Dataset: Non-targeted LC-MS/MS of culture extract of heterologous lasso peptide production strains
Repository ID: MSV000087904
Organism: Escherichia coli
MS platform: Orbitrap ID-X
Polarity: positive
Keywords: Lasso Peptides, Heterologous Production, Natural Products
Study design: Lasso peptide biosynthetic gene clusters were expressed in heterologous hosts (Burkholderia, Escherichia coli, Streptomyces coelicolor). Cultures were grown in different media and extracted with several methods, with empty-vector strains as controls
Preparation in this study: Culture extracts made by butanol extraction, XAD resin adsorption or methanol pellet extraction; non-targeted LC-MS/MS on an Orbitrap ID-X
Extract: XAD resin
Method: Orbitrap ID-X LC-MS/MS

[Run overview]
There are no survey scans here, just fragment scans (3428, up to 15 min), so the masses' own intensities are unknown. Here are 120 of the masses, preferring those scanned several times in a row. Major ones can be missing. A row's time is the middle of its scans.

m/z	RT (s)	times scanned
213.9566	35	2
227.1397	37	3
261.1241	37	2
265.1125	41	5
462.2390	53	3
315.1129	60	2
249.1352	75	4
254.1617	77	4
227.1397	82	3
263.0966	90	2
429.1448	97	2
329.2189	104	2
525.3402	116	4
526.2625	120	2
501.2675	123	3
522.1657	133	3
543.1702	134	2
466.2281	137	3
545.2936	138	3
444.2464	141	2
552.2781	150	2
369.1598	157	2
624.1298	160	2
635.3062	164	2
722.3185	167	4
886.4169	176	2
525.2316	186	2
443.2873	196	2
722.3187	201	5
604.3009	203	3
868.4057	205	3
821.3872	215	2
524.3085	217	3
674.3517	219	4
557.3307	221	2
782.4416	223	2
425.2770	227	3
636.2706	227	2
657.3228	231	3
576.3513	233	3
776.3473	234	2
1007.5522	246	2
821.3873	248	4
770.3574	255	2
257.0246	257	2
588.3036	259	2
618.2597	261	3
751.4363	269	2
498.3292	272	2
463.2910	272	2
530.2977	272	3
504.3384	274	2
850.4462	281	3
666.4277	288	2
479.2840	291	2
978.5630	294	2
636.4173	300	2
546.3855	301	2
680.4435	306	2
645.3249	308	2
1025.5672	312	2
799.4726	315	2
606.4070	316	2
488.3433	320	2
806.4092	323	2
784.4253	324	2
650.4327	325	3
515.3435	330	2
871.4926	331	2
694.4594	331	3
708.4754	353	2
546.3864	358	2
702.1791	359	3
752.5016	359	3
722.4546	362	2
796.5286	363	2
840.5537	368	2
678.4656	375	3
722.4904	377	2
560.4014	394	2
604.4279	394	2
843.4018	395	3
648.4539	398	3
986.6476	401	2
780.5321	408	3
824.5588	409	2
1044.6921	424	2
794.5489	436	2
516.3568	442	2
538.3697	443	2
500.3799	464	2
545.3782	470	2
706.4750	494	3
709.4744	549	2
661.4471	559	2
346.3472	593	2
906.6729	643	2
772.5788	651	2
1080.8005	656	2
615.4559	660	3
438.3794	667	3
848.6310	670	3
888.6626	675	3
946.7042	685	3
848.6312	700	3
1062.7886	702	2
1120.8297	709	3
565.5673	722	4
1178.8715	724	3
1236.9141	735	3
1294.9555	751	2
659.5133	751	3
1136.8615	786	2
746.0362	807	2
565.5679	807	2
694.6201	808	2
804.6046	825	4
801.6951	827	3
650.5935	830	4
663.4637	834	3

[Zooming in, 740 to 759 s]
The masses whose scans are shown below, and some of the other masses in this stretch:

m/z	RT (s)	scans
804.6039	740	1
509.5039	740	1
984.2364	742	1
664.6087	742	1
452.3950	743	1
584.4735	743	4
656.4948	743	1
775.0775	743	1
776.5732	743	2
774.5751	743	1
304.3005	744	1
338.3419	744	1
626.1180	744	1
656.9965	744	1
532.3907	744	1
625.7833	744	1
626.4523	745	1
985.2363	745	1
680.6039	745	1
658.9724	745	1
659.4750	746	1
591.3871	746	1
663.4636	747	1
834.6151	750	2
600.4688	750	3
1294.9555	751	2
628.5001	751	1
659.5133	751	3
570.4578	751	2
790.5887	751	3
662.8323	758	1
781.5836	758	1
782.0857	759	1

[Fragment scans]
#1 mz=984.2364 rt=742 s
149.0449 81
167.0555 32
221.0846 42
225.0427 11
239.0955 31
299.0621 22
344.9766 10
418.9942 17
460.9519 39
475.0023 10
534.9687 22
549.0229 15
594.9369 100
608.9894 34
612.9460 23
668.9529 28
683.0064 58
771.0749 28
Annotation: Likely siloxane background ion. Confidence 0.95.

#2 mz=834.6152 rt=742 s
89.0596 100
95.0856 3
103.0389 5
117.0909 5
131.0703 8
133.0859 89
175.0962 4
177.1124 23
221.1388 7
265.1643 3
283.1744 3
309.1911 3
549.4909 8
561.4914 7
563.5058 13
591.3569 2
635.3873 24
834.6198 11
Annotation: Ion C41H88NO15+, likely [M+NH4]+ of C41H84O15; structure open. Confidence 0.75. Class: Organooxygen compounds. This scan alone may not settle the call.
Ranked candidates for C41H84O15 [M+NH4]+:
  CCCCCCCCCCCCCOCCOCCOCCOCCOCCOCCOCCOCCOCCOCCOCCOCCOCCOCCO (35%)
  CC(C)CCCCCCCCCCOCCOCCOCCOCCOCCOCCOCCOCCOCCOCCOCCOCCOCCOCCO (3%)
  none of these (62%)
Peak assignments:
  89.0596: C4H9O2+
  103.0389: C4H7O3+
  117.0909: C6H13O2+
  131.0703: C6H11O3+
  175.0962: C8H15O4+
  177.1124: C8H17O4+
  221.1388: C10H21O5+
  635.3873: C28H59O15+
  834.6198: C41H88NO15+ (precursor)

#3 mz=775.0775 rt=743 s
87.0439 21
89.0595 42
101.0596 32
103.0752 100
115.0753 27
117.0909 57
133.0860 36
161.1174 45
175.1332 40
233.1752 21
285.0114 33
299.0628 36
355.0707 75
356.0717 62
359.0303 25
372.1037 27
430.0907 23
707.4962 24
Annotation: By mass alone: 161.1174 C8H17O3+, 117.0909 C6H13O2+, 115.0753 C6H11O2+, 103.0752 C5H11O2+, 101.0596 C5H9O2+, 89.0595 C4H9O2+, 87.0439 C4H7O2+. Often a marker: 89.0595 (polyethylene glycol unit); isomers are possible. Formula: undetermined. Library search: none.

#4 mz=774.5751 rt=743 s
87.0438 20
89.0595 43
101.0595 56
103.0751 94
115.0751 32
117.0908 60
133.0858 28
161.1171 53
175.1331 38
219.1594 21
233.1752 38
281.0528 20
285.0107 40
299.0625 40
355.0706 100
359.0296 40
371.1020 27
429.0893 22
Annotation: By mass alone: 161.1171 C8H17O3+, 117.0908 C6H13O2+, 115.0751 C6H11O2+, 101.0595 C5H9O2+, 89.0595 C4H9O2+, 87.0438 C4H7O2+. Often a marker: 89.0595 (polyethylene glycol unit); isomers are possible. Formula: undetermined. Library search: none.

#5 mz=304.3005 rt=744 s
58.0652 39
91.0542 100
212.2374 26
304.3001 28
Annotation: Benzododecinium, CCCCCCCCCCCC[N+](C)(C)Cc1ccccc1 or a close isomer (C21H38N, [M]+). Confidence 0.97. Class: Benzene and substituted derivatives.
Peak assignments:
  58.0652: C3H8N+
  91.0542: C7H7+
  212.2374: C14H30N+ loss of C7H8
  304.3001: C21H38N+ (precursor)

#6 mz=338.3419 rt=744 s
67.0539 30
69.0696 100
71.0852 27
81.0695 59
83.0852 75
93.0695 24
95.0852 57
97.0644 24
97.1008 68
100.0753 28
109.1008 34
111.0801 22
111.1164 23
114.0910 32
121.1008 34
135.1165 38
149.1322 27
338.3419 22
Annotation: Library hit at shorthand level: FA 22:1 amide | C22H43NO | [M+H]+. Double-bond position and branching are not determined. (fatty acid amide).
Peak assignments:
  67.0539: C5H7+
  69.0696: C5H9+
  71.0852: C5H11+
  81.0695: C6H9+
  83.0852: C6H11+
  93.0695: C7H9+
  95.0852: C7H11+
  97.0644: C6H9O+
  97.1008: C7H13+
  100.0753: C5H10NO+
  109.1008: C8H13+
  111.0801: C7H11O+
  111.1164: C8H15+
  114.0910: C6H12NO+
  121.1008: C9H13+
  135.1165: C10H15+
  149.1322: C11H17+
  338.3419: C22H44NO+ (precursor)

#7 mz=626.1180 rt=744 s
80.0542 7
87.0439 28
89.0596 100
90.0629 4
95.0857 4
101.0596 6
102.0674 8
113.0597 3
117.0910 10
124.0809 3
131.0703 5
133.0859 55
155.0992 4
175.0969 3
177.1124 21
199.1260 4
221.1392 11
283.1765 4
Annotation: By mass alone: 131.0703 C6H11O3+, 117.0910 C6H13O2+, 101.0596 C5H9O2+, 89.0596 C4H9O2+, 87.0439 C4H7O2+. Often a marker: 89.0596 (polyethylene glycol unit); isomers are possible. Formula: undetermined. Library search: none.

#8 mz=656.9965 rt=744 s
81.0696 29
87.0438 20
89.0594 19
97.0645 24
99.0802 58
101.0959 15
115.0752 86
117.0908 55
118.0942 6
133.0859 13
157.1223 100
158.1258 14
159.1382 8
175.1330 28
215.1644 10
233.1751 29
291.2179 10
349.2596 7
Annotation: By mass alone: 159.1382 C9H19O2+, 157.1223 C9H17O2+, 117.0908 C6H13O2+, 115.0752 C6H11O2+, 101.0959 C6H13O+, 89.0594 C4H9O2+, 87.0438 C4H7O2+, 81.0696 C6H9+. Often a marker: 89.0594 (polyethylene glycol unit); isomers are possible. Formula: undetermined. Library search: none.

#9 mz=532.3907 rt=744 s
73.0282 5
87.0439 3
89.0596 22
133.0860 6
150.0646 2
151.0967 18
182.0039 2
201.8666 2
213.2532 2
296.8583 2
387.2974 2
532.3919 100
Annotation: By mass alone: 151.0967 C6H15O4+, 89.0596 C4H9O2+, 87.0439 C4H7O2+, 73.0282 C3H5O2+. Often a marker: 89.0596 (polyethylene glycol unit); isomers are possible. Formula: undetermined. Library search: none.

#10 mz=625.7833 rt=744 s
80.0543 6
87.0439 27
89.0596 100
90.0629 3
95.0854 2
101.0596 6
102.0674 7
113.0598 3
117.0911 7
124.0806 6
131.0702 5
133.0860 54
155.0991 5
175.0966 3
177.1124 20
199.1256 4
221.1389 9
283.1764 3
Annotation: By mass alone: 131.0702 C6H11O3+, 117.0911 C6H13O2+, 101.0596 C5H9O2+, 89.0596 C4H9O2+, 87.0439 C4H7O2+. Often a marker: 89.0596 (polyethylene glycol unit); isomers are possible. Formula: undetermined. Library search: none.

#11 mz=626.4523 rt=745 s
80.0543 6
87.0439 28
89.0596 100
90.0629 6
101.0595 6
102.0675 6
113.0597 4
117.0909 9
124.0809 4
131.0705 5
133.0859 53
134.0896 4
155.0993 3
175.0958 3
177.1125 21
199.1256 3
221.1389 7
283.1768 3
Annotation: By mass alone: 117.0909 C6H13O2+, 101.0595 C5H9O2+, 89.0596 C4H9O2+, 87.0439 C4H7O2+. Often a marker: 89.0596 (polyethylene glycol unit); isomers are possible. Formula: undetermined. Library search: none.

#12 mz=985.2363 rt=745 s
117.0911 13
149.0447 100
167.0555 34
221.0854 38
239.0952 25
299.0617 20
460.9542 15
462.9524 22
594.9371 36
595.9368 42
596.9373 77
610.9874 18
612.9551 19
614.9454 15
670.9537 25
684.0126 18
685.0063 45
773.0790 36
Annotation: By mass alone: 149.0447 C5H9O5+, 117.0911 C6H13O2+. Formula: undetermined. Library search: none.

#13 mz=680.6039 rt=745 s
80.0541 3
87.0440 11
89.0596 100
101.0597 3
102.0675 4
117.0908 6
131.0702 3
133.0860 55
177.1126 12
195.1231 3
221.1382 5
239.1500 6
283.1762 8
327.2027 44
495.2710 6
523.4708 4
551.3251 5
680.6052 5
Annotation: Ion C38H82NO8+, likely [M+NH4]+ of C38H78O8; structure open. Confidence 0.79.
Ranked candidates for C38H78O8 [M+NH4]+:
  CCCCCCCCCCCCCCCCCCCCCCCCOCCOCCOCCOCCOCCOCCOCCO (in silico) (17%)
  none of these (83%)
Peak assignments:
  87.0440: C4H7O2+
  117.0908: C6H13O2+
  239.1500: C10H23O6+
  283.1762: C12H27O7+
  327.2027: C14H31O8+
  680.6052: C38H82NO8+ (precursor)

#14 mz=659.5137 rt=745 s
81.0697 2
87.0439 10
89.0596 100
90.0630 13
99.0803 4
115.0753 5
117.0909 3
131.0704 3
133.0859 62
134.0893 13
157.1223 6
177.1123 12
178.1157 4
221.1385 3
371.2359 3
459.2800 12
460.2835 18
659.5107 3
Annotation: By mass alone: 157.1223 C9H17O2+, 115.0753 C6H11O2+, 89.0596 C4H9O2+, 87.0439 C4H7O2+. Often a marker: 89.0596 (polyethylene glycol unit); isomers are possible. Formula: undetermined. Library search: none.

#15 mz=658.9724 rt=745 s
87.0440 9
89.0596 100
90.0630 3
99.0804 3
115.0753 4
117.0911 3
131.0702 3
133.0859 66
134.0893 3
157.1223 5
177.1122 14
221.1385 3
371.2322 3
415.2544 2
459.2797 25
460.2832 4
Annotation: By mass alone: 157.1223 C9H17O2+, 89.0596 C4H9O2+, 87.0440 C4H7O2+. Often a marker: 89.0596 (polyethylene glycol unit); isomers are possible. Formula: undetermined. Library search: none.

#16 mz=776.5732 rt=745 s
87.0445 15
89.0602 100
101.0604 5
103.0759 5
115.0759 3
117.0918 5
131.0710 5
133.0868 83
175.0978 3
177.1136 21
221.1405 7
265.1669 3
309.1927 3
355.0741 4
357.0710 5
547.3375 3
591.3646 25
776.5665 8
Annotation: Tentative composition C38H82NO14+. Confidence 0.50. Class: Organooxygen compounds.
Ranked candidates for C38H78O14 [M+NH4]+:
  CCCCCCCCCCCCOCCOCCOCCOCCOCCOCCOCCOCCOCCOCCOCCOCCOCCO (42%)
  none of these (58%)
Peak assignments:
  87.0445: C4H7O2+
  89.0602: C4H9O2+
  101.0604: C5H9O2+
  103.0759: C5H11O2+
  117.0918: C6H13O2+
  131.0710: C6H11O3+
  776.5665: C38H82NO14+ (precursor)

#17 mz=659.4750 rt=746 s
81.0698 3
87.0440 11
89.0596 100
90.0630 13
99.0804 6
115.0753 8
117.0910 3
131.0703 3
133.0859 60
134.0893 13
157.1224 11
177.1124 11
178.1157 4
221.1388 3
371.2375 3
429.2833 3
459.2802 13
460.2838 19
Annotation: By mass alone: 157.1224 C9H17O2+, 115.0753 C6H11O2+, 99.0804 C6H11O+, 89.0596 C4H9O2+, 87.0440 C4H7O2+. Often a marker: 89.0596 (polyethylene glycol unit); isomers are possible. Formula: undetermined. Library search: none.

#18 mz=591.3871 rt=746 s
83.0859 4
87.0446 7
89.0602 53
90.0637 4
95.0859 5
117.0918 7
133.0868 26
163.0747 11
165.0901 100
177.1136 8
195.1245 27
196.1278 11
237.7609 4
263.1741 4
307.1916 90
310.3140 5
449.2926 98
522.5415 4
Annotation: Tentative composition C29H60KO9+. Another ion of the same compound would help confirm this.

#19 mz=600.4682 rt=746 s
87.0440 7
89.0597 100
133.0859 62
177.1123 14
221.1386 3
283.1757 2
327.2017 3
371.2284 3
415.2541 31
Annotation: [M+NH4]+ of C30H62O10; probably Polidocanol, CCCCCCCCCCCCOCCOCCOCCOCCOCCOCCOCCOCCOCCO or a near isomer. Confidence 0.86. Class: Organooxygen compounds.
Peak assignments:
  87.0440: C4H7O2+
  89.0597: C4H9O2+
  177.1123: C8H17O4+
  415.2541: C18H39O10+

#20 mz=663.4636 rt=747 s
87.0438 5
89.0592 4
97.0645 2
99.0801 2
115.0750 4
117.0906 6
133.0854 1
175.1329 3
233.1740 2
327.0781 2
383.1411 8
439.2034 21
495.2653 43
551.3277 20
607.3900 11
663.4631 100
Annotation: By mass alone: 89.0592 C4H9O2+, 87.0438 C4H7O2+. Formula: undetermined. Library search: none.

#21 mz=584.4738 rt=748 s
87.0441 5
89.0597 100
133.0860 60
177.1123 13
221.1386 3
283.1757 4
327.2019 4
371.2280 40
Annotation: [M+NH4]+ of C30H62O9; a weak lead is CCCCCCCCCCCCCCOCCOCCOCCOCCOCCOCCOCCOCCO or something close to it. Confidence 0.60. Class: Organooxygen compounds.
Peak assignments:
  87.0441: C4H7O2+
  89.0597: C4H9O2+
  177.1123: C8H17O4+
  371.2280: C16H35O9+

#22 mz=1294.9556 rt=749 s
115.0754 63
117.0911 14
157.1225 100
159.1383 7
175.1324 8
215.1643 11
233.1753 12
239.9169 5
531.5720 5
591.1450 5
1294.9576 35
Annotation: Tentative composition C66H136NO22+. Another ion of the same compound would help confirm this. Confidence 0.79.
Peak assignments:
  115.0754: C6H11O2+
  117.0911: C6H13O2+
  157.1225: C9H17O2+
  159.1383: C9H19O2+
  175.1324: C9H19O3+
  215.1643: C12H23O3+
  233.1753: C12H25O4+
  1294.9576: C66H136NO22+ (precursor)

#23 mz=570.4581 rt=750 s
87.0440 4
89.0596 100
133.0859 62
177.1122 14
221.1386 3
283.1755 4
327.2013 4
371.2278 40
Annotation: Ion C29H64NO9+, likely [M+NH4]+ of C29H60O9; structure open. Confidence 0.96. Class: Organooxygen compounds.
Ranked candidates for C29H60O9 [M+NH4]+:
  CCCCCCCCCCCC(C)OCCOCCOCCOCCOCCOCCOCCOCCO (26%)
  CCCCCCCCCCCCCOCCOCCOCCOCCOCCOCCOCCOCCO (14%)
  CCCCCCCCCCC(CC)OCCOCCOCCOCCOCCOCCOCCOCCO (in silico) (4%)
  CCCCCCC(CCCCCC)OCCOCCOCCOCCOCCOCCOCCOCCO (in silico) (3%)
  none of these (53%)
Peak assignments:
  87.0440: C4H7O2+
  89.0596: C4H9O2+
  177.1122: C8H17O4+
  283.1755: C12H27O7+
  371.2278: C16H35O9+

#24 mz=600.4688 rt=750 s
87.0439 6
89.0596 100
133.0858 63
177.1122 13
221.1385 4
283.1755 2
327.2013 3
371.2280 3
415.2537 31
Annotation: [M+NH4]+ of C30H62O10; probably Polidocanol, CCCCCCCCCCCCOCCOCCOCCOCCOCCOCCOCCOCCOCCO or a near isomer. Confidence 0.86. Class: Organooxygen compounds.
Peak assignments:
  87.0439: C4H7O2+
  89.0596: C4H9O2+
  177.1122: C8H17O4+
  415.2537: C18H39O10+

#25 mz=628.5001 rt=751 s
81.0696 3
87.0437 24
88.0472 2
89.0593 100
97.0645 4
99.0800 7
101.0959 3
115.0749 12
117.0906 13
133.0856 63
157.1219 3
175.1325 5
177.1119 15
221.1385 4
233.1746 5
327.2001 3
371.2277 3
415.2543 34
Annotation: [M+NH4]+ of C32H66O10; a weak lead is CCCCCCCCCCCCCCOCCOCCOCCOCCOCCOCCOCCOCCOCCO or something close to it. Confidence 0.63. Class: Organooxygen compounds.
Peak assignments:
  87.0437: C4H7O2+
  89.0593: C4H9O2+
  99.0800: C6H11O+
  115.0749: C6H11O2+
  117.0906: C6H13O2+
  175.1325: C9H19O3+
  177.1119: C8H17O4+
  221.1385: C10H21O5+
  233.1746: C12H25O4+
  415.2543: C18H39O10+

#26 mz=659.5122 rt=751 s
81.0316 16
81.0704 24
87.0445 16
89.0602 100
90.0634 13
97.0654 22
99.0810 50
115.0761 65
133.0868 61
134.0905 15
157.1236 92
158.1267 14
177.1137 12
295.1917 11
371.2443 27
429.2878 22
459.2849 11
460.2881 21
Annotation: By mass alone: 99.0810 C6H11O+, 97.0654 C6H9O+, 89.0602 C4H9O2+, 87.0445 C4H7O2+, 81.0704 C6H9+. Often a marker: 89.0602 (polyethylene glycol unit); isomers are possible. Formula: undetermined. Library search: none.

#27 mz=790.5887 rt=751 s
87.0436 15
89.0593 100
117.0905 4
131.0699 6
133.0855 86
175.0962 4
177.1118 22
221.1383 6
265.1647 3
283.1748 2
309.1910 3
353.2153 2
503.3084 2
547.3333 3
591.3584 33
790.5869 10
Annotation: Ion C39H84NO14+, likely [M+NH4]+ of C39H80O14; structure open. Confidence 0.77. Class: Organooxygen compounds.
Peak assignments:
  87.0436: C4H7O2+
  89.0593: C4H9O2+
  131.0699: C6H11O3+
  175.0962: C8H15O4+
  177.1118: C8H17O4+
  221.1383: C10H21O5+
  591.3584: C26H55O14+
  790.5869: C39H84NO14+ (precursor)

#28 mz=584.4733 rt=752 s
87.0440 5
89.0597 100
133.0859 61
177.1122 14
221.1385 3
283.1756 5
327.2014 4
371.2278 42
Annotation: [M+NH4]+ of C30H62O9; a weak lead is CCCCCCCCCCCCCCOCCOCCOCCOCCOCCOCCOCCOCCO or something close to it. Confidence 0.60. Class: Organooxygen compounds.
Peak assignments:
  87.0440: C4H7O2+
  89.0597: C4H9O2+
  177.1122: C8H17O4+
  283.1756: C12H27O7+
  327.2014: C14H31O8+
  371.2278: C16H35O9+

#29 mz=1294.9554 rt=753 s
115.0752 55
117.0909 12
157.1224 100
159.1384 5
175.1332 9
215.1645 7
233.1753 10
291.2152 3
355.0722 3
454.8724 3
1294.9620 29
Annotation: Tentative composition C66H136NO22+. Another ion of the same compound would help confirm this. Confidence 0.70.
Peak assignments:
  115.0752: C6H11O2+
  117.0909: C6H13O2+
  157.1224: C9H17O2+
  159.1384: C9H19O2+
  175.1332: C9H19O3+
  215.1645: C12H23O3+
  233.1753: C12H25O4+
  1294.9620: C66H136NO22+ (precursor)

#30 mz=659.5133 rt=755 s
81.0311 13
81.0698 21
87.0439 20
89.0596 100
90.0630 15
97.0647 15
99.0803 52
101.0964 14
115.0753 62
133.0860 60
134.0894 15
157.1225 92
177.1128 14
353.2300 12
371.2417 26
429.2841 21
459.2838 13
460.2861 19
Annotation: Tentative composition C33H72NO11+. What was isolated is the M+1 isotope of that ion. Confidence 0.64.

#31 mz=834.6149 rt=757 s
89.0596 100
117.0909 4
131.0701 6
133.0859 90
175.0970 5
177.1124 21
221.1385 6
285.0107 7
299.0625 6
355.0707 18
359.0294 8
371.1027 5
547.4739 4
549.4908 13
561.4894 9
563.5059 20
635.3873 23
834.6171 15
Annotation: Tentative composition C41H88NO15+. This scan alone may not settle the call. Confidence 0.70.
Ranked candidates for C41H84O15 [M+NH4]+:
  CCCCCCCCCCCCCOCCOCCOCCOCCOCCOCCOCCOCCOCCOCCOCCOCCOCCOCCO (29%)
  none of these (71%)
Peak assignments:
  89.0596: C4H9O2+
  117.0909: C6H13O2+
  131.0701: C6H11O3+
  175.0970: C8H15O4+
  177.1124: C8H17O4+
  221.1385: C10H21O5+
  635.3873: C28H59O15+
  834.6171: C41H88NO15+ (precursor)

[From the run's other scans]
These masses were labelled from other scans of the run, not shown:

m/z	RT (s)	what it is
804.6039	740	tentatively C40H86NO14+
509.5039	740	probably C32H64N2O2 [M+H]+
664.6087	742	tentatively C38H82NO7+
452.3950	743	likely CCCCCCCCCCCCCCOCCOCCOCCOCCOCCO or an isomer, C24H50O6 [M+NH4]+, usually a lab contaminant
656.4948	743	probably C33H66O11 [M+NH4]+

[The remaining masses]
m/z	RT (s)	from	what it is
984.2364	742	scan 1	probably a siloxane background ion
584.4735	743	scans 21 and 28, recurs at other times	tentatively CCCCCCCCCCCCCCOCCOCCOCCOCCOCCOCCOCCOCCO or an isomer, C30H62O9 [M+NH4]+, usually a lab contaminant (perhaps background, or a peak's tail)
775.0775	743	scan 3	not assigned
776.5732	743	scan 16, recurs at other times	tentatively C38H82NO14+ (perhaps background, or a peak's tail)
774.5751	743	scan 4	not assigned
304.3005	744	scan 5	Benzododecinium or an isomer, C21H38N [M]+, usually a lab contaminant
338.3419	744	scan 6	putatively FA 22:1 amide, C22H43NO [M+H]+, usually a lab contaminant
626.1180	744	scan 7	not assigned
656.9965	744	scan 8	not assigned
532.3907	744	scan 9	not assigned
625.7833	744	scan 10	not assigned
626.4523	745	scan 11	not assigned
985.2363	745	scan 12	not assigned
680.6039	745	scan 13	probably C38H78O8 [M+NH4]+
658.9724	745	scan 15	not assigned
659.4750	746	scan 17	not assigned
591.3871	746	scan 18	tentatively C29H60KO9+
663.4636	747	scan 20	not assigned
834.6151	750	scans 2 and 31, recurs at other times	probably C41H84O15 [M+NH4]+ (perhaps background, or a peak's tail)
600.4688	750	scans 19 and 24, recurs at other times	likely Polidocanol or an isomer, C30H62O10 [M+NH4]+, usually a lab contaminant (perhaps background, or a peak's tail)
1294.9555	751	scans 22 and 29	tentatively C66H136NO22+
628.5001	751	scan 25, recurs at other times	tentatively CCCCCCCCCCCCCCOCCOCCOCCOCCOCCOCCOCCOCCOCCO or an isomer, C32H66O10 [M+NH4]+, usually a lab contaminant (perhaps background, or a peak's tail)
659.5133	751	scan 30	perhaps an isotope peak of C33H72NO11+
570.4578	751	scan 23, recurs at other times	probably C29H60O9 [M+NH4]+ (perhaps background, or a peak's tail)
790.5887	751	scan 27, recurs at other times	probably C39H80O14 [M+NH4]+ (perhaps background, or a peak's tail)
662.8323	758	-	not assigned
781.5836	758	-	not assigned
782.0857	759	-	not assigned